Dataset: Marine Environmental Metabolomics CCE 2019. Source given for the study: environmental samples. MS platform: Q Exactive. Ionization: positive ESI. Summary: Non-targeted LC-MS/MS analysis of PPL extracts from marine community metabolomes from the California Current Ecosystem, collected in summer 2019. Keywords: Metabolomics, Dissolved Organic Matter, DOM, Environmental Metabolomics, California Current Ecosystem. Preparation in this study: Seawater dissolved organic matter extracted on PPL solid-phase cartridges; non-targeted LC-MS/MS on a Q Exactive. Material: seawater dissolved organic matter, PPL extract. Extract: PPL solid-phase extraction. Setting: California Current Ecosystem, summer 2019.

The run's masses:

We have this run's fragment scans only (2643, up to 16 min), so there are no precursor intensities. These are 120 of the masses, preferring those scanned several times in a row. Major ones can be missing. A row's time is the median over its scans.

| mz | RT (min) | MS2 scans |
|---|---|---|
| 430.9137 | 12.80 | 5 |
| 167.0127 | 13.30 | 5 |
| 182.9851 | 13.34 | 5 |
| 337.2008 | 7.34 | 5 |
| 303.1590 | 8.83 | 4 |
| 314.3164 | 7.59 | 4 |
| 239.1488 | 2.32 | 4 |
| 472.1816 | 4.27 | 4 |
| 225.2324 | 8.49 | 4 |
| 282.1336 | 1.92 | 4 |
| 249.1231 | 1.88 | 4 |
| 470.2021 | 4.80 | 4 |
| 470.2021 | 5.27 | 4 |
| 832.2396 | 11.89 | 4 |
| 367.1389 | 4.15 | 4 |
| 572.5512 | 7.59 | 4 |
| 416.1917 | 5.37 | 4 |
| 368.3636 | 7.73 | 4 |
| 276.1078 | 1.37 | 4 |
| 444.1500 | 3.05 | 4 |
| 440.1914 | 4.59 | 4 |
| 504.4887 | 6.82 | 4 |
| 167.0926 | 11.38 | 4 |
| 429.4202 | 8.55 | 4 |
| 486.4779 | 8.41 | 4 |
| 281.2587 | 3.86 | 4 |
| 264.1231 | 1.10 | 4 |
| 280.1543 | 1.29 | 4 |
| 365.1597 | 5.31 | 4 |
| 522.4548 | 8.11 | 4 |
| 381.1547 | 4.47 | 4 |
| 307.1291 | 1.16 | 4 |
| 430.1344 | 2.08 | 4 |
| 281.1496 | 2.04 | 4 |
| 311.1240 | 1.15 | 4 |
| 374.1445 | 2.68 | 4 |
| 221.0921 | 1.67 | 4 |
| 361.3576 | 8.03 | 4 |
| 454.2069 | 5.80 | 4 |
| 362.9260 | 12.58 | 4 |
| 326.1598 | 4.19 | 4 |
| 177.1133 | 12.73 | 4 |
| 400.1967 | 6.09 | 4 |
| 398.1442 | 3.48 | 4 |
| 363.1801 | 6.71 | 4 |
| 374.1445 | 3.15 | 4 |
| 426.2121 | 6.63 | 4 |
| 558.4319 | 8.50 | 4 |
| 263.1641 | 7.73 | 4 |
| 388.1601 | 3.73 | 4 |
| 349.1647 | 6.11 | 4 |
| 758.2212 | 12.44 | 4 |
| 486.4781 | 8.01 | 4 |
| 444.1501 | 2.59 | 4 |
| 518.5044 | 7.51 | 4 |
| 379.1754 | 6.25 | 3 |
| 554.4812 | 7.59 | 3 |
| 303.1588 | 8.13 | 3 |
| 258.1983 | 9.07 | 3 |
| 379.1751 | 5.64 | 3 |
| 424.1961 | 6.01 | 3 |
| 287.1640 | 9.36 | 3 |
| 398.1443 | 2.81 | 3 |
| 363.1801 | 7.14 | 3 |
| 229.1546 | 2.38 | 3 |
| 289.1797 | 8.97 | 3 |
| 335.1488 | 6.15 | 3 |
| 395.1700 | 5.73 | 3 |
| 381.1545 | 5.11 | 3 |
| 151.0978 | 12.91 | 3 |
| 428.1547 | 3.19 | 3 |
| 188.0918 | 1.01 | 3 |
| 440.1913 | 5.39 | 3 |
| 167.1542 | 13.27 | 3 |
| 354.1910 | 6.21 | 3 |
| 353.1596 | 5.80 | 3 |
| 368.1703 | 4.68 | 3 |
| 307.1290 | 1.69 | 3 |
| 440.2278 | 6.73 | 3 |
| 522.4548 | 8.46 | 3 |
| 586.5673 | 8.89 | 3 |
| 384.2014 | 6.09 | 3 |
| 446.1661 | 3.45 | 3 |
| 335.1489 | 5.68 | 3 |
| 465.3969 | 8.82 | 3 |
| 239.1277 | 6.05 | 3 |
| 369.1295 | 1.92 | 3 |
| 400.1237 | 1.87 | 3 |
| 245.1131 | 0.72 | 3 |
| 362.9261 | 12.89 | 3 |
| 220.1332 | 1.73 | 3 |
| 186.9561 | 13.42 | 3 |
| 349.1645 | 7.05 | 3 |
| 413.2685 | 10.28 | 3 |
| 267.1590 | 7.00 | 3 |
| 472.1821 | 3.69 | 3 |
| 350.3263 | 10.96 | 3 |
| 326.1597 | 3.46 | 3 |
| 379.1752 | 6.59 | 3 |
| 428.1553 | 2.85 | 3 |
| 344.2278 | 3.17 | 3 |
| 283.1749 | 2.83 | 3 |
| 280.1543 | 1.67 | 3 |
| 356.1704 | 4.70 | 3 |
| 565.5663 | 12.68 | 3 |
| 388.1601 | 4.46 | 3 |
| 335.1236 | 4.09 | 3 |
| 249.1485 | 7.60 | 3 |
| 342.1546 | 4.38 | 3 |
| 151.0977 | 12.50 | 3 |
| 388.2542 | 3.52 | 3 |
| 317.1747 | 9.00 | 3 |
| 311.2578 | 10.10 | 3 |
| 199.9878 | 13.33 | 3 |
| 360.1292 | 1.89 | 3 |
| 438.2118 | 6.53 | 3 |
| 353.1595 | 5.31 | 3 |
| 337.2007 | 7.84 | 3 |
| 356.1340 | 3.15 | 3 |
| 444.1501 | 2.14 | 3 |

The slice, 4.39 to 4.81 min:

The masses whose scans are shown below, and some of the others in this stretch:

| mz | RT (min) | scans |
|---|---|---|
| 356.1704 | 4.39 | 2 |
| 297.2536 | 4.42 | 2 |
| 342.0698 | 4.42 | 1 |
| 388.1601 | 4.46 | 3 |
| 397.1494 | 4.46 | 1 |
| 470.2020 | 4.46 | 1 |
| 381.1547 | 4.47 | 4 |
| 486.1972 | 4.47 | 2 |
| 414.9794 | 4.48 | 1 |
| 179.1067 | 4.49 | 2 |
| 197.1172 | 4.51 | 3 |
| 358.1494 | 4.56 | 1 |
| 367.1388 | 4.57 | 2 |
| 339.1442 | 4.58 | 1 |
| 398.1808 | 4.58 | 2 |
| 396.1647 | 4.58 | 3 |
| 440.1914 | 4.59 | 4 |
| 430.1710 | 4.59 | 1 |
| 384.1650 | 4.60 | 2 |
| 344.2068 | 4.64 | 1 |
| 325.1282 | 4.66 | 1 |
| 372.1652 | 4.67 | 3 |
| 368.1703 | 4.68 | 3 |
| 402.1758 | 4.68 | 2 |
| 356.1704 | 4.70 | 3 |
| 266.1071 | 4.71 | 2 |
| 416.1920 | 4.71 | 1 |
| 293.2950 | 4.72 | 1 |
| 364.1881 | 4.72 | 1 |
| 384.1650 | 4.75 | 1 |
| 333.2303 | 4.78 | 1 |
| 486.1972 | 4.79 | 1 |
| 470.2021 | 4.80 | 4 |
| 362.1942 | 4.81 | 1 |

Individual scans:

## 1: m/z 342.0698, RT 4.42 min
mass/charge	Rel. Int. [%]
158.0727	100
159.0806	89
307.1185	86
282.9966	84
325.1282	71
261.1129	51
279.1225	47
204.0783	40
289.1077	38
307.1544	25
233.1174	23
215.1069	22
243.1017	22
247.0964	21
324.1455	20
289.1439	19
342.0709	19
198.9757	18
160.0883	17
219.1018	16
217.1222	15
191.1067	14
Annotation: Probably not a sample metabolite as such: calcium adduct ion, CaC9H20NO10+. (p = 0.63)

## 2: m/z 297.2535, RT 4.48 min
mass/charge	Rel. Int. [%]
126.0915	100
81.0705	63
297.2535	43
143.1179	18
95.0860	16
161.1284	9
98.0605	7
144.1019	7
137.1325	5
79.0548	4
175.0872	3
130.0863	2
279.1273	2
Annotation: Best ion formula, uncertain: C17H33N2O2+. (p = 0.79).
Peak formulas, by exact mass: 79.0548 C6H7+; 81.0705 C6H9+; 95.0860 C7H11+; 98.0605 C5H8NO+; 126.0915 C7H12NO+; 137.1325 C10H17+; 143.1179 C7H15N2O+; 144.1019 C7H14NO2+; 161.1284 C7H17N2O2+; 297.2535 C17H33N2O2+ precursor

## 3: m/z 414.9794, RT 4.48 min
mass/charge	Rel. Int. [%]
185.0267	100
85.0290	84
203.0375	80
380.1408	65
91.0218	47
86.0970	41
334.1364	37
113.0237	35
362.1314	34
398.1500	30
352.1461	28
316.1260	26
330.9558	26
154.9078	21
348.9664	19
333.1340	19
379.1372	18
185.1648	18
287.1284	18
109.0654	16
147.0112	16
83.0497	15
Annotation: Low-mass fragments fit 113.0237 C5H5O3+, 109.0654 C7H9O+, 86.0970 C5H12N+, 85.0290 C4H5O2+, 83.0497 C5H7O+.

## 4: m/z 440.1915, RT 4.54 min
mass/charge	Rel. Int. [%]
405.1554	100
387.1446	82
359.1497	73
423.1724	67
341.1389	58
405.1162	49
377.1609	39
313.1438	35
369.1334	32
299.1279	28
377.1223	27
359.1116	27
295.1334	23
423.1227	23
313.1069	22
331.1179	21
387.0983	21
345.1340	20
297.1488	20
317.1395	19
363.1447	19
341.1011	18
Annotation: C21H30NO9+; most likely C21H26O9 as [M+NH4]+. No structure assigned. (p = 0.95).
Peak formulas, by exact mass: 295.1334 C19H19O3+; 297.1488 C19H21O3+; 299.1279 C18H19O4+; 313.1438 C19H21O4+; 317.1395 C18H21O5+; 331.1179 C18H19O6+; 341.1389 C20H21O5+; 345.1340 C19H21O6+; 359.1497 C20H23O6+; 363.1447 C19H23O7+ (loss of C2H7NO2); 369.1334 C21H21O6+; 377.1609 C20H25O7+ (loss of CH5NO2); 387.1446 C21H23O7+ (loss of 2 H2O + NH3); 405.1554 C21H25O8+ (loss of H2O + NH3)

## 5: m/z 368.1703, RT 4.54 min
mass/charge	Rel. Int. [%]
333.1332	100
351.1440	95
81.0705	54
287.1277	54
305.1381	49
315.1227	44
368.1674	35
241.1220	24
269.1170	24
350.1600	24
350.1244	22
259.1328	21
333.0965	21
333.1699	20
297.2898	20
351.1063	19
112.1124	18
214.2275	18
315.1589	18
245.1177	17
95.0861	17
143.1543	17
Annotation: Ion formula C18H26NO7+; adduct and structure open. (p = 1.00).
Peak formulas, by exact mass: 81.0705 C6H9+; 95.0861 C7H11+; 245.1177 C15H17O3+; 259.1328 C16H19O3+; 287.1277 C17H19O4+; 315.1227 C18H19O5+ (loss of 2 H2O + NH3); 333.1332 C18H21O6+ (loss of H2O + NH3); 350.1600 C18H24NO6+ (loss of H2O); 351.1440 C18H23O7+ (loss of NH3); 368.1674 C18H26NO7+ precursor

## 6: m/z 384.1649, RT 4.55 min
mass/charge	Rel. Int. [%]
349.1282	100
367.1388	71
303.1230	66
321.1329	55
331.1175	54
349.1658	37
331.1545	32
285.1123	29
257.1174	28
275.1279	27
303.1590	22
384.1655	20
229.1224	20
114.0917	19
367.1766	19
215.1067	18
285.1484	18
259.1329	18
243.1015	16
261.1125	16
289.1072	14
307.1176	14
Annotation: C18H26NO8+; most likely C18H22O8 as [M+NH4]+. No structure assigned. (p = 0.97).
Peak formulas, by exact mass: 215.1067 C14H15O2+; 229.1224 C15H17O2+; 243.1015 C15H15O3+; 257.1174 C16H17O3+; 259.1329 C16H19O3+; 261.1125 C15H17O4+; 275.1279 C16H19O4+; 285.1123 C17H17O4+; 289.1072 C16H17O5+; 303.1230 C17H19O5+; 307.1176 C16H19O6+ (loss of C2H7NO2); 349.1282 C18H21O7+ (loss of H2O + NH3); 367.1388 C18H23O8+ (loss of NH3); 384.1655 C18H26NO8+ precursor

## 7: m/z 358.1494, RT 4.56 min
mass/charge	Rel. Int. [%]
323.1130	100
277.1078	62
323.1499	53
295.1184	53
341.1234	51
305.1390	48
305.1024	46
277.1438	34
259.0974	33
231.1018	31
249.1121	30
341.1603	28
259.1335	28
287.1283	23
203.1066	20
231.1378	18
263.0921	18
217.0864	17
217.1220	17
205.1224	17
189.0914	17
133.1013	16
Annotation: C16H24NO8+; most likely C16H20O8 as [M+NH4]+. No structure assigned. (p = 0.96).
Peak formulas, by exact mass: 189.0914 C12H13O2+; 203.1066 C13H15O2+; 205.1224 C13H17O2+; 217.0864 C13H13O3+; 217.1220 C14H17O2+; 231.1018 C14H15O3+; 231.1378 C15H19O2+; 249.1121 C14H17O4+; 259.0974 C15H15O4+; 263.0921 C14H15O5+; 277.1078 C15H17O5+; 295.1184 C15H19O6+ (loss of CH5NO2); 305.1024 C16H17O6+ (loss of 2 H2O + NH3); 323.1130 C16H19O7+ (loss of H2O + NH3); 341.1234 C16H21O8+ (loss of NH3)

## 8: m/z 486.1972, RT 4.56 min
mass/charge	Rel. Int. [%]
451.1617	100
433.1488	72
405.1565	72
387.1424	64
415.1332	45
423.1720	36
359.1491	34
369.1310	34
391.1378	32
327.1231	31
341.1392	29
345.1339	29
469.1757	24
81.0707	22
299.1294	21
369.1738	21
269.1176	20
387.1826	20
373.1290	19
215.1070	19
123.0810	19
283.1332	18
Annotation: C22H32NO11+; most likely C22H28O11 as [M+NH4]+. No structure assigned. (p = 0.95).
Peak formulas, by exact mass: 81.0707 C6H9+; 123.0810 C8H11O+; 215.1070 C14H15O2+; 327.1231 C19H19O5+; 341.1392 C20H21O5+; 345.1339 C19H21O6+; 359.1491 C20H23O6+; 373.1290 C20H21O7+; 405.1565 C21H25O8+; 451.1617 C22H27O10+ (loss of H2O + NH3)

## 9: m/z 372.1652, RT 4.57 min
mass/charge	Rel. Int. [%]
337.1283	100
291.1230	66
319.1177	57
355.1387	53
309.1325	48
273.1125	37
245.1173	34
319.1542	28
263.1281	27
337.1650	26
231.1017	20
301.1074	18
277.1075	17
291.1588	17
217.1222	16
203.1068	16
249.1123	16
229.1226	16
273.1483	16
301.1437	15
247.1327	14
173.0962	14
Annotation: C17H26NO8+; most likely C17H22O8 as [M+NH4]+. No structure assigned. (p = 0.96).
Peak formulas, by exact mass: 173.0962 C12H13O+; 203.1068 C13H15O2+; 217.1222 C14H17O2+; 229.1226 C15H17O2+; 231.1017 C14H15O3+; 245.1173 C15H17O3+; 247.1327 C15H19O3+; 249.1123 C14H17O4+; 263.1281 C15H19O4+; 273.1125 C16H17O4+; 277.1075 C15H17O5+; 291.1230 C16H19O5+; 301.1074 C17H17O5+; 319.1177 C17H19O6+ (loss of 2 H2O + NH3); 337.1283 C17H21O7+ (loss of H2O + NH3); 355.1387 C17H23O8+ (loss of NH3)

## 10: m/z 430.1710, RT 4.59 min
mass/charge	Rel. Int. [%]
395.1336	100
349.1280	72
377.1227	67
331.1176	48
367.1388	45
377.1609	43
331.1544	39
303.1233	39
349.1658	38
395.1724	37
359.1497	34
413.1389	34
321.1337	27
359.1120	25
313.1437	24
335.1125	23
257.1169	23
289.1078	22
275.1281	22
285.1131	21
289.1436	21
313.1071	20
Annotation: C19H28NO10+; most likely C19H24O10 as [M+NH4]+. No structure assigned. (p = 0.97).
Peak formulas, by exact mass: 275.1281 C16H19O4+; 285.1131 C17H17O4+; 289.1078 C16H17O5+; 289.1436 C17H21O4+; 303.1233 C17H19O5+; 313.1071 C18H17O5+; 321.1337 C17H21O6+; 331.1176 C18H19O6+; 367.1388 C18H23O8+ (loss of CH5NO2); 395.1336 C19H23O9+ (loss of H2O + NH3)

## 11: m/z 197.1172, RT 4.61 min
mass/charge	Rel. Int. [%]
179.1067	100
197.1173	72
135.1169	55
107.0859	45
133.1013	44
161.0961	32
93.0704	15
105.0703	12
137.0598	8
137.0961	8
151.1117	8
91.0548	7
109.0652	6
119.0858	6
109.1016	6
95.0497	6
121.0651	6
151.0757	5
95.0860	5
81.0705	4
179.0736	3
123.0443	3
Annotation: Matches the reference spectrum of Loliolide. Formula C11H16O3, ion [M+H]+, structure CC1(C)CC(O)CC2(C)OC(=O)C=C12. Compound class: Organoheterocyclic compounds > Benzofurans.
Peak formulas, by exact mass: 81.0705 C6H9+; 91.0548 C7H7+; 93.0704 C7H9+; 95.0497 C6H7O+; 95.0860 C7H11+; 105.0703 C8H9+ (loss of C3H8O3); 107.0859 C8H11+ (loss of C3H6O3); 109.0652 C7H9O+ (loss of C4H8O2); 109.1016 C8H13+ (loss of C3H4O3); 119.0858 C9H11+ (loss of C2H6O3); 121.0651 C8H9O+ (loss of C3H8O2); 123.0443 C7H7O2+ (loss of C4H10O); 135.1169 C10H15+ (loss of CH2O3); 137.0598 C8H9O2+ (loss of C3H8O); 137.0961 C9H13O+ (loss of C2H4O2); 151.0757 C9H11O2+ (loss of C2H6O); 151.1117 C10H15O+ (loss of CH2O2); 161.0961 C11H13O+ (loss of 2 H2O); 179.1067 C11H15O2+ (loss of H2O); 197.1173 C11H17O3+ precursor

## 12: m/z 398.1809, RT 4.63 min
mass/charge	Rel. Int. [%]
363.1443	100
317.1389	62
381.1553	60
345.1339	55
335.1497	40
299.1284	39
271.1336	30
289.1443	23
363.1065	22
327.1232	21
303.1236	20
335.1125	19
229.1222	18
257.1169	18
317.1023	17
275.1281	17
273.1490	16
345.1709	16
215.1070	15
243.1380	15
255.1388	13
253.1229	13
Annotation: C19H28NO8+; most likely C19H24O8 as [M+NH4]+. No structure assigned. (p = 0.97).
Peak formulas, by exact mass: 215.1070 C14H15O2+; 229.1222 C15H17O2+; 243.1380 C16H19O2+; 253.1229 C17H17O2+; 255.1388 C17H19O2+; 271.1336 C17H19O3+; 273.1490 C17H21O3+; 275.1281 C16H19O4+; 289.1443 C17H21O4+; 299.1284 C18H19O4+; 303.1236 C17H19O5+; 317.1023 C17H17O6+; 317.1389 C18H21O5+; 327.1232 C19H19O5+; 335.1125 C17H19O7+; 335.1497 C18H23O6+ (loss of CH5NO2); 345.1339 C19H21O6+ (loss of 2 H2O + NH3); 363.1443 C19H23O7+ (loss of H2O + NH3); 381.1553 C19H25O8+ (loss of NH3)

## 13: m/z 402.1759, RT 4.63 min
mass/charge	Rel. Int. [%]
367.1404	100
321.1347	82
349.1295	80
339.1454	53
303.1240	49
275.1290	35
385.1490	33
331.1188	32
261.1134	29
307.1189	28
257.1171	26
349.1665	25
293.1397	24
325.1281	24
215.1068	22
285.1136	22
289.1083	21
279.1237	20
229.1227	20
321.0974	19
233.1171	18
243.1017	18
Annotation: Ion formula C18H28NO9+; adduct and structure open. (p = 1.00).
Peak formulas, by exact mass: 215.1068 C14H15O2+; 229.1227 C15H17O2+; 233.1171 C14H17O3+; 243.1017 C15H15O3+; 257.1171 C16H17O3+; 261.1134 C15H17O4+; 275.1290 C16H19O4+; 279.1237 C15H19O5+; 285.1136 C17H17O4+; 289.1083 C16H17O5+; 293.1397 C16H21O5+; 303.1240 C17H19O5+; 307.1189 C16H19O6+; 321.0974 C16H17O7+; 321.1347 C17H21O6+; 331.1188 C18H19O6+; 339.1454 C17H23O7+ (loss of CH5NO2); 349.1295 C18H21O7+ (loss of 2 H2O + NH3); 367.1404 C18H23O8+ (loss of H2O + NH3)

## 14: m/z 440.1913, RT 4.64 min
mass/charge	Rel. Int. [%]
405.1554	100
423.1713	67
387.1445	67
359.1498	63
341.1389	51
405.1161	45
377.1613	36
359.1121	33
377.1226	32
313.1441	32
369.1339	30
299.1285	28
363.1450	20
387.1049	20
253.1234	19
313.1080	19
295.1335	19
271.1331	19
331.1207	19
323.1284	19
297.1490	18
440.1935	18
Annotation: C21H30NO9+; most likely C21H26O9 as [M+NH4]+. No structure assigned. (p = 0.96).
Peak formulas, by exact mass: 271.1331 C17H19O3+; 295.1335 C19H19O3+; 297.1490 C19H21O3+; 299.1285 C18H19O4+; 313.1080 C18H17O5+; 313.1441 C19H21O4+; 323.1284 C20H19O4+; 341.1389 C20H21O5+; 359.1498 C20H23O6+; 363.1450 C19H23O7+ (loss of C2H7NO2); 369.1339 C21H21O6+; 377.1613 C20H25O7+ (loss of CH5NO2); 387.1445 C21H23O7+ (loss of 2 H2O + NH3); 405.1554 C21H25O8+ (loss of H2O + NH3); 440.1935 C21H30NO9+ precursor

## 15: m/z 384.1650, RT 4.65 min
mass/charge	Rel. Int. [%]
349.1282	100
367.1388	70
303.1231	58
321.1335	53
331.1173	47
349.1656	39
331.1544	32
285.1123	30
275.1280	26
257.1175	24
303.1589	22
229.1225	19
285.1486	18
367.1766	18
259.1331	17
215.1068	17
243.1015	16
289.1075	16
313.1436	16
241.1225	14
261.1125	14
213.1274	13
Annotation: Ion formula C18H26NO8+; adduct and structure open. (p = 1.00).
Peak formulas, by exact mass: 213.1274 C15H17O+; 215.1068 C14H15O2+; 229.1225 C15H17O2+; 241.1225 C16H17O2+; 243.1015 C15H15O3+; 257.1175 C16H17O3+; 259.1331 C16H19O3+; 261.1125 C15H17O4+; 275.1280 C16H19O4+; 285.1123 C17H17O4+; 289.1075 C16H17O5+; 303.1231 C17H19O5+; 321.1335 C17H21O6+ (loss of CH5NO2); 349.1282 C18H21O7+ (loss of H2O + NH3); 367.1388 C18H23O8+ (loss of NH3)

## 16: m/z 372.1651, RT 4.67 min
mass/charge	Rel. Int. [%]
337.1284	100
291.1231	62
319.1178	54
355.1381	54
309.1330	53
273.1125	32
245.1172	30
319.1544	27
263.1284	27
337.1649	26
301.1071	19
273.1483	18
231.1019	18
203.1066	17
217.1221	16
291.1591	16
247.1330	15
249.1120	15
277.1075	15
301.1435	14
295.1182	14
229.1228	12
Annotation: C17H26NO8+; most likely C17H22O8 as [M+NH4]+. No structure assigned. (p = 0.96).
Peak formulas, by exact mass: 203.1066 C13H15O2+; 217.1221 C14H17O2+; 229.1228 C15H17O2+; 231.1019 C14H15O3+; 245.1172 C15H17O3+; 247.1330 C15H19O3+; 249.1120 C14H17O4+; 263.1284 C15H19O4+; 273.1125 C16H17O4+; 277.1075 C15H17O5+; 291.1231 C16H19O5+; 295.1182 C15H19O6+ (loss of C2H7NO2); 301.1071 C17H17O5+; 319.1178 C17H19O6+ (loss of 2 H2O + NH3); 337.1284 C17H21O7+ (loss of H2O + NH3)

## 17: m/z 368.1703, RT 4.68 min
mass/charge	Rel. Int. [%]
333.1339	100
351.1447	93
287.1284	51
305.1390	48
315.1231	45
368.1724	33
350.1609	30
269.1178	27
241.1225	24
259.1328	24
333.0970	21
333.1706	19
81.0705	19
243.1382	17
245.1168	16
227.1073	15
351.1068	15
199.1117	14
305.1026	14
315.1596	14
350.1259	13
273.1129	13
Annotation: Ion formula C18H26NO7+; adduct and structure open. (p = 1.00).
Peak formulas, by exact mass: 81.0705 C6H9+; 199.1117 C14H15O+; 227.1073 C15H15O2+; 241.1225 C16H17O2+; 243.1382 C16H19O2+; 259.1328 C16H19O3+; 269.1178 C17H17O3+; 273.1129 C16H17O4+; 287.1284 C17H19O4+; 305.1026 C16H17O6+; 305.1390 C17H21O5+ (loss of CH5NO2); 315.1231 C18H19O5+ (loss of 2 H2O + NH3); 333.1339 C18H21O6+ (loss of H2O + NH3); 350.1609 C18H24NO6+ (loss of H2O); 351.1447 C18H23O7+ (loss of NH3); 368.1724 C18H26NO7+ precursor

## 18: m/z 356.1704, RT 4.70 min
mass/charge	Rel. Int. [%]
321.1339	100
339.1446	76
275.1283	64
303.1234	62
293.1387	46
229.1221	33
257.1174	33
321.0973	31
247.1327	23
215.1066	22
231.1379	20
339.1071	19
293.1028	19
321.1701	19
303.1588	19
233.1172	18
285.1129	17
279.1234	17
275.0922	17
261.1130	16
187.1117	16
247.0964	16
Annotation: Ion formula C17H26NO7+; adduct and structure open. (p = 1.00).
Peak formulas, by exact mass: 187.1117 C13H15O+; 215.1066 C14H15O2+; 229.1221 C15H17O2+; 231.1379 C15H19O2+; 233.1172 C14H17O3+; 247.0964 C14H15O4+; 247.1327 C15H19O3+; 257.1174 C16H17O3+; 261.1130 C15H17O4+; 275.0922 C15H15O5+; 275.1283 C16H19O4+; 279.1234 C15H19O5+ (loss of C2H7NO2); 285.1129 C17H17O4+; 293.1028 C15H17O6+; 293.1387 C16H21O5+ (loss of CH5NO2); 303.1234 C17H19O5+ (loss of 2 H2O + NH3); 321.1339 C17H21O6+ (loss of H2O + NH3); 339.1446 C17H23O7+ (loss of NH3)

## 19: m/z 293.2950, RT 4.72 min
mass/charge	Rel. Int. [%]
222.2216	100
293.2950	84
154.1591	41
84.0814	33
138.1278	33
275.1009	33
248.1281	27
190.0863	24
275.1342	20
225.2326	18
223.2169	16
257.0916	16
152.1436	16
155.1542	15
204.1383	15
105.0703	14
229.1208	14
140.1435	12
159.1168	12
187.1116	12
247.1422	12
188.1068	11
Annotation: Best ion formula, uncertain: C19H37N2+. (p = 0.83).
Peak formulas, by exact mass: 84.0814 C5H10N+; 105.0703 C8H9+; 138.1278 C9H16N+; 140.1435 C9H18N+; 152.1436 C10H18N+; 154.1591 C10H20N+; 155.1542 C9H19N2+; 159.1168 C12H15+; 222.2216 C15H28N+ (loss of C4H9N); 223.2169 C14H27N2+ (loss of C5H10); 225.2326 C14H29N2+ (loss of C5H8); 293.2950 C19H37N2+ precursor

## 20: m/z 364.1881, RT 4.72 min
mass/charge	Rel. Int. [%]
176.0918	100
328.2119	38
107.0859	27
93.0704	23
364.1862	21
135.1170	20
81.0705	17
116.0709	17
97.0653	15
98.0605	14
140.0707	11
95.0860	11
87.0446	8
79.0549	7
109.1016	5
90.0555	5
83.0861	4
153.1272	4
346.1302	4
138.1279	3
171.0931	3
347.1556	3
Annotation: Neutral losses: HCl to 328.2119. Low-mass fragments fit 140.0707 C7H10NO2+, 135.1170 C10H15+, 116.0709 C5H10NO2+, 107.0859 C8H11+, 98.0605 C5H8NO+, 97.0653 C6H9O+, 95.0860 C7H11+, 93.0704 C7H9+, 87.0446 C4H7O2+, 81.0705 C6H9+, 79.0549 C6H7+.

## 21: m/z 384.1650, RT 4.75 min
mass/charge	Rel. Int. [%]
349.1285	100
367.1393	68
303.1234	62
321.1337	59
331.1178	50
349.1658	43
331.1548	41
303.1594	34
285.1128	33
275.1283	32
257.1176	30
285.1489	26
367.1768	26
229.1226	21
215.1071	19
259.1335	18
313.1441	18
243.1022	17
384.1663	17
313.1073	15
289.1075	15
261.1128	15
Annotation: Ion formula C18H26NO8+; adduct and structure open. (p = 1.00).
Peak formulas, by exact mass: 215.1071 C14H15O2+; 229.1226 C15H17O2+; 243.1022 C15H15O3+; 257.1176 C16H17O3+; 259.1335 C16H19O3+; 261.1128 C15H17O4+; 275.1283 C16H19O4+; 285.1128 C17H17O4+; 289.1075 C16H17O5+; 303.1234 C17H19O5+; 313.1073 C18H17O5+; 321.1337 C17H21O6+ (loss of CH5NO2); 331.1178 C18H19O6+ (loss of 2 H2O + NH3); 349.1285 C18H21O7+ (loss of H2O + NH3); 367.1393 C18H23O8+ (loss of NH3); 384.1663 C18H26NO8+ precursor

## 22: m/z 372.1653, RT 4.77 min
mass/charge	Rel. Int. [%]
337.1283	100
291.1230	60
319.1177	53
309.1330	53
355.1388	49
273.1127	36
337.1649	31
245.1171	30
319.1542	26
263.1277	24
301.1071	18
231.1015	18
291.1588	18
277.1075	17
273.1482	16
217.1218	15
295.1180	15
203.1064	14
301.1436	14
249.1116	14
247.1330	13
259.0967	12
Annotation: C17H26NO8+; most likely C17H22O8 as [M+NH4]+. No structure assigned. (p = 0.96).
Peak formulas, by exact mass: 203.1064 C13H15O2+; 231.1015 C14H15O3+; 245.1171 C15H17O3+; 247.1330 C15H19O3+; 259.0967 C15H15O4+; 263.1277 C15H19O4+; 273.1127 C16H17O4+; 277.1075 C15H17O5+; 291.1230 C16H19O5+; 295.1180 C15H19O6+ (loss of C2H7NO2); 301.1071 C17H17O5+; 319.1177 C17H19O6+ (loss of 2 H2O + NH3); 337.1283 C17H21O7+ (loss of H2O + NH3); 355.1388 C17H23O8+ (loss of NH3)

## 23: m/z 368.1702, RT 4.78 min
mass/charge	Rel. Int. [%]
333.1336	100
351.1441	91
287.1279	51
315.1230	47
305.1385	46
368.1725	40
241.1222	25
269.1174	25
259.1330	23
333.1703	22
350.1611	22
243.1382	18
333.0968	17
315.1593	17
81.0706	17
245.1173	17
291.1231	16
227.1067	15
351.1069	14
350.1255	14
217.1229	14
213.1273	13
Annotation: Ion formula C18H26NO7+; adduct and structure open. (p = 1.00).
Peak formulas, by exact mass: 81.0706 C6H9+; 213.1273 C15H17O+; 217.1229 C14H17O2+; 227.1067 C15H15O2+; 241.1222 C16H17O2+; 243.1382 C16H19O2+; 245.1173 C15H17O3+; 259.1330 C16H19O3+; 269.1174 C17H17O3+; 287.1279 C17H19O4+; 291.1231 C16H19O5+ (loss of C2H7NO2); 305.1385 C17H21O5+ (loss of CH5NO2); 315.1230 C18H19O5+ (loss of 2 H2O + NH3); 333.1336 C18H21O6+ (loss of H2O + NH3); 350.1611 C18H24NO6+ (loss of H2O); 351.1441 C18H23O7+ (loss of NH3); 368.1725 C18H26NO7+ precursor

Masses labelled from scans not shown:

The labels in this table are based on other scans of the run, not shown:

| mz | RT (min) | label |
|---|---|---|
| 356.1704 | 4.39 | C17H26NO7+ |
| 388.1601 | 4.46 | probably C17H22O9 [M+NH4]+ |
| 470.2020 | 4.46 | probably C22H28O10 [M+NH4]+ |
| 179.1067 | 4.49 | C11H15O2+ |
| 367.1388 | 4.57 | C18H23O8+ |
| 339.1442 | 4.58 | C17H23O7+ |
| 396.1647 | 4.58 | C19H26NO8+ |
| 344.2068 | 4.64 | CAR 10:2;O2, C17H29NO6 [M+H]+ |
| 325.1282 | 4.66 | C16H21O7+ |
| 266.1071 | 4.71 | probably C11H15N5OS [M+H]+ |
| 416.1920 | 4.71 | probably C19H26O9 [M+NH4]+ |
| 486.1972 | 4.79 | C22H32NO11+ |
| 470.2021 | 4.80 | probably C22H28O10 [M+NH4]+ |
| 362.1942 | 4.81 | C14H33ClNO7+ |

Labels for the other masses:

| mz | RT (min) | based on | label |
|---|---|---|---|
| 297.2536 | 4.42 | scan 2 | tentatively C17H33N2O2+ |
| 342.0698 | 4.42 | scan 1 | probably a calcium adduct ion |
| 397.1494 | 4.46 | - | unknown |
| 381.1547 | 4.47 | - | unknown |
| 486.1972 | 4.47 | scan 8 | probably C22H28O11 [M+NH4]+ |
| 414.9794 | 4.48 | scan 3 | unknown |
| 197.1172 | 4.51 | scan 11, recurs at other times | putatively Loliolide, C11H16O3 [M+H]+ (perhaps background, or a peak's tail) |
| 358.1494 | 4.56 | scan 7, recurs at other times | probably C16H20O8 [M+NH4]+ (perhaps background, or a peak's tail) |
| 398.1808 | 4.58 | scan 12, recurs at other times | probably C19H24O8 [M+NH4]+ (perhaps background, or a peak's tail) |
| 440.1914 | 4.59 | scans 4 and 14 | probably C21H26O9 [M+NH4]+ |
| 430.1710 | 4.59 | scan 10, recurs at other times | probably C19H24O10 [M+NH4]+ (perhaps background, or a peak's tail) |
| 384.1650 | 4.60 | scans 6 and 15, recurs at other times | probably C18H22O8 [M+NH4]+ (perhaps background, or a peak's tail) |
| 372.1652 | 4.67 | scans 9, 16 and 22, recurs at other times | probably C17H22O8 [M+NH4]+ (perhaps background, or a peak's tail) |
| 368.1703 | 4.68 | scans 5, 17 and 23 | C18H26NO7+ |
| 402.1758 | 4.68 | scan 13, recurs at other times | C18H28NO9+ (perhaps background, or a peak's tail) |
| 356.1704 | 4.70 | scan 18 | C17H26NO7+ |
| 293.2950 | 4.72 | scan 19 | tentatively C19H37N2+ |
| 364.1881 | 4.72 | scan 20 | unknown |
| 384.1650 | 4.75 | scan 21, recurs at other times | C18H26NO8+ (perhaps background, or a peak's tail) |
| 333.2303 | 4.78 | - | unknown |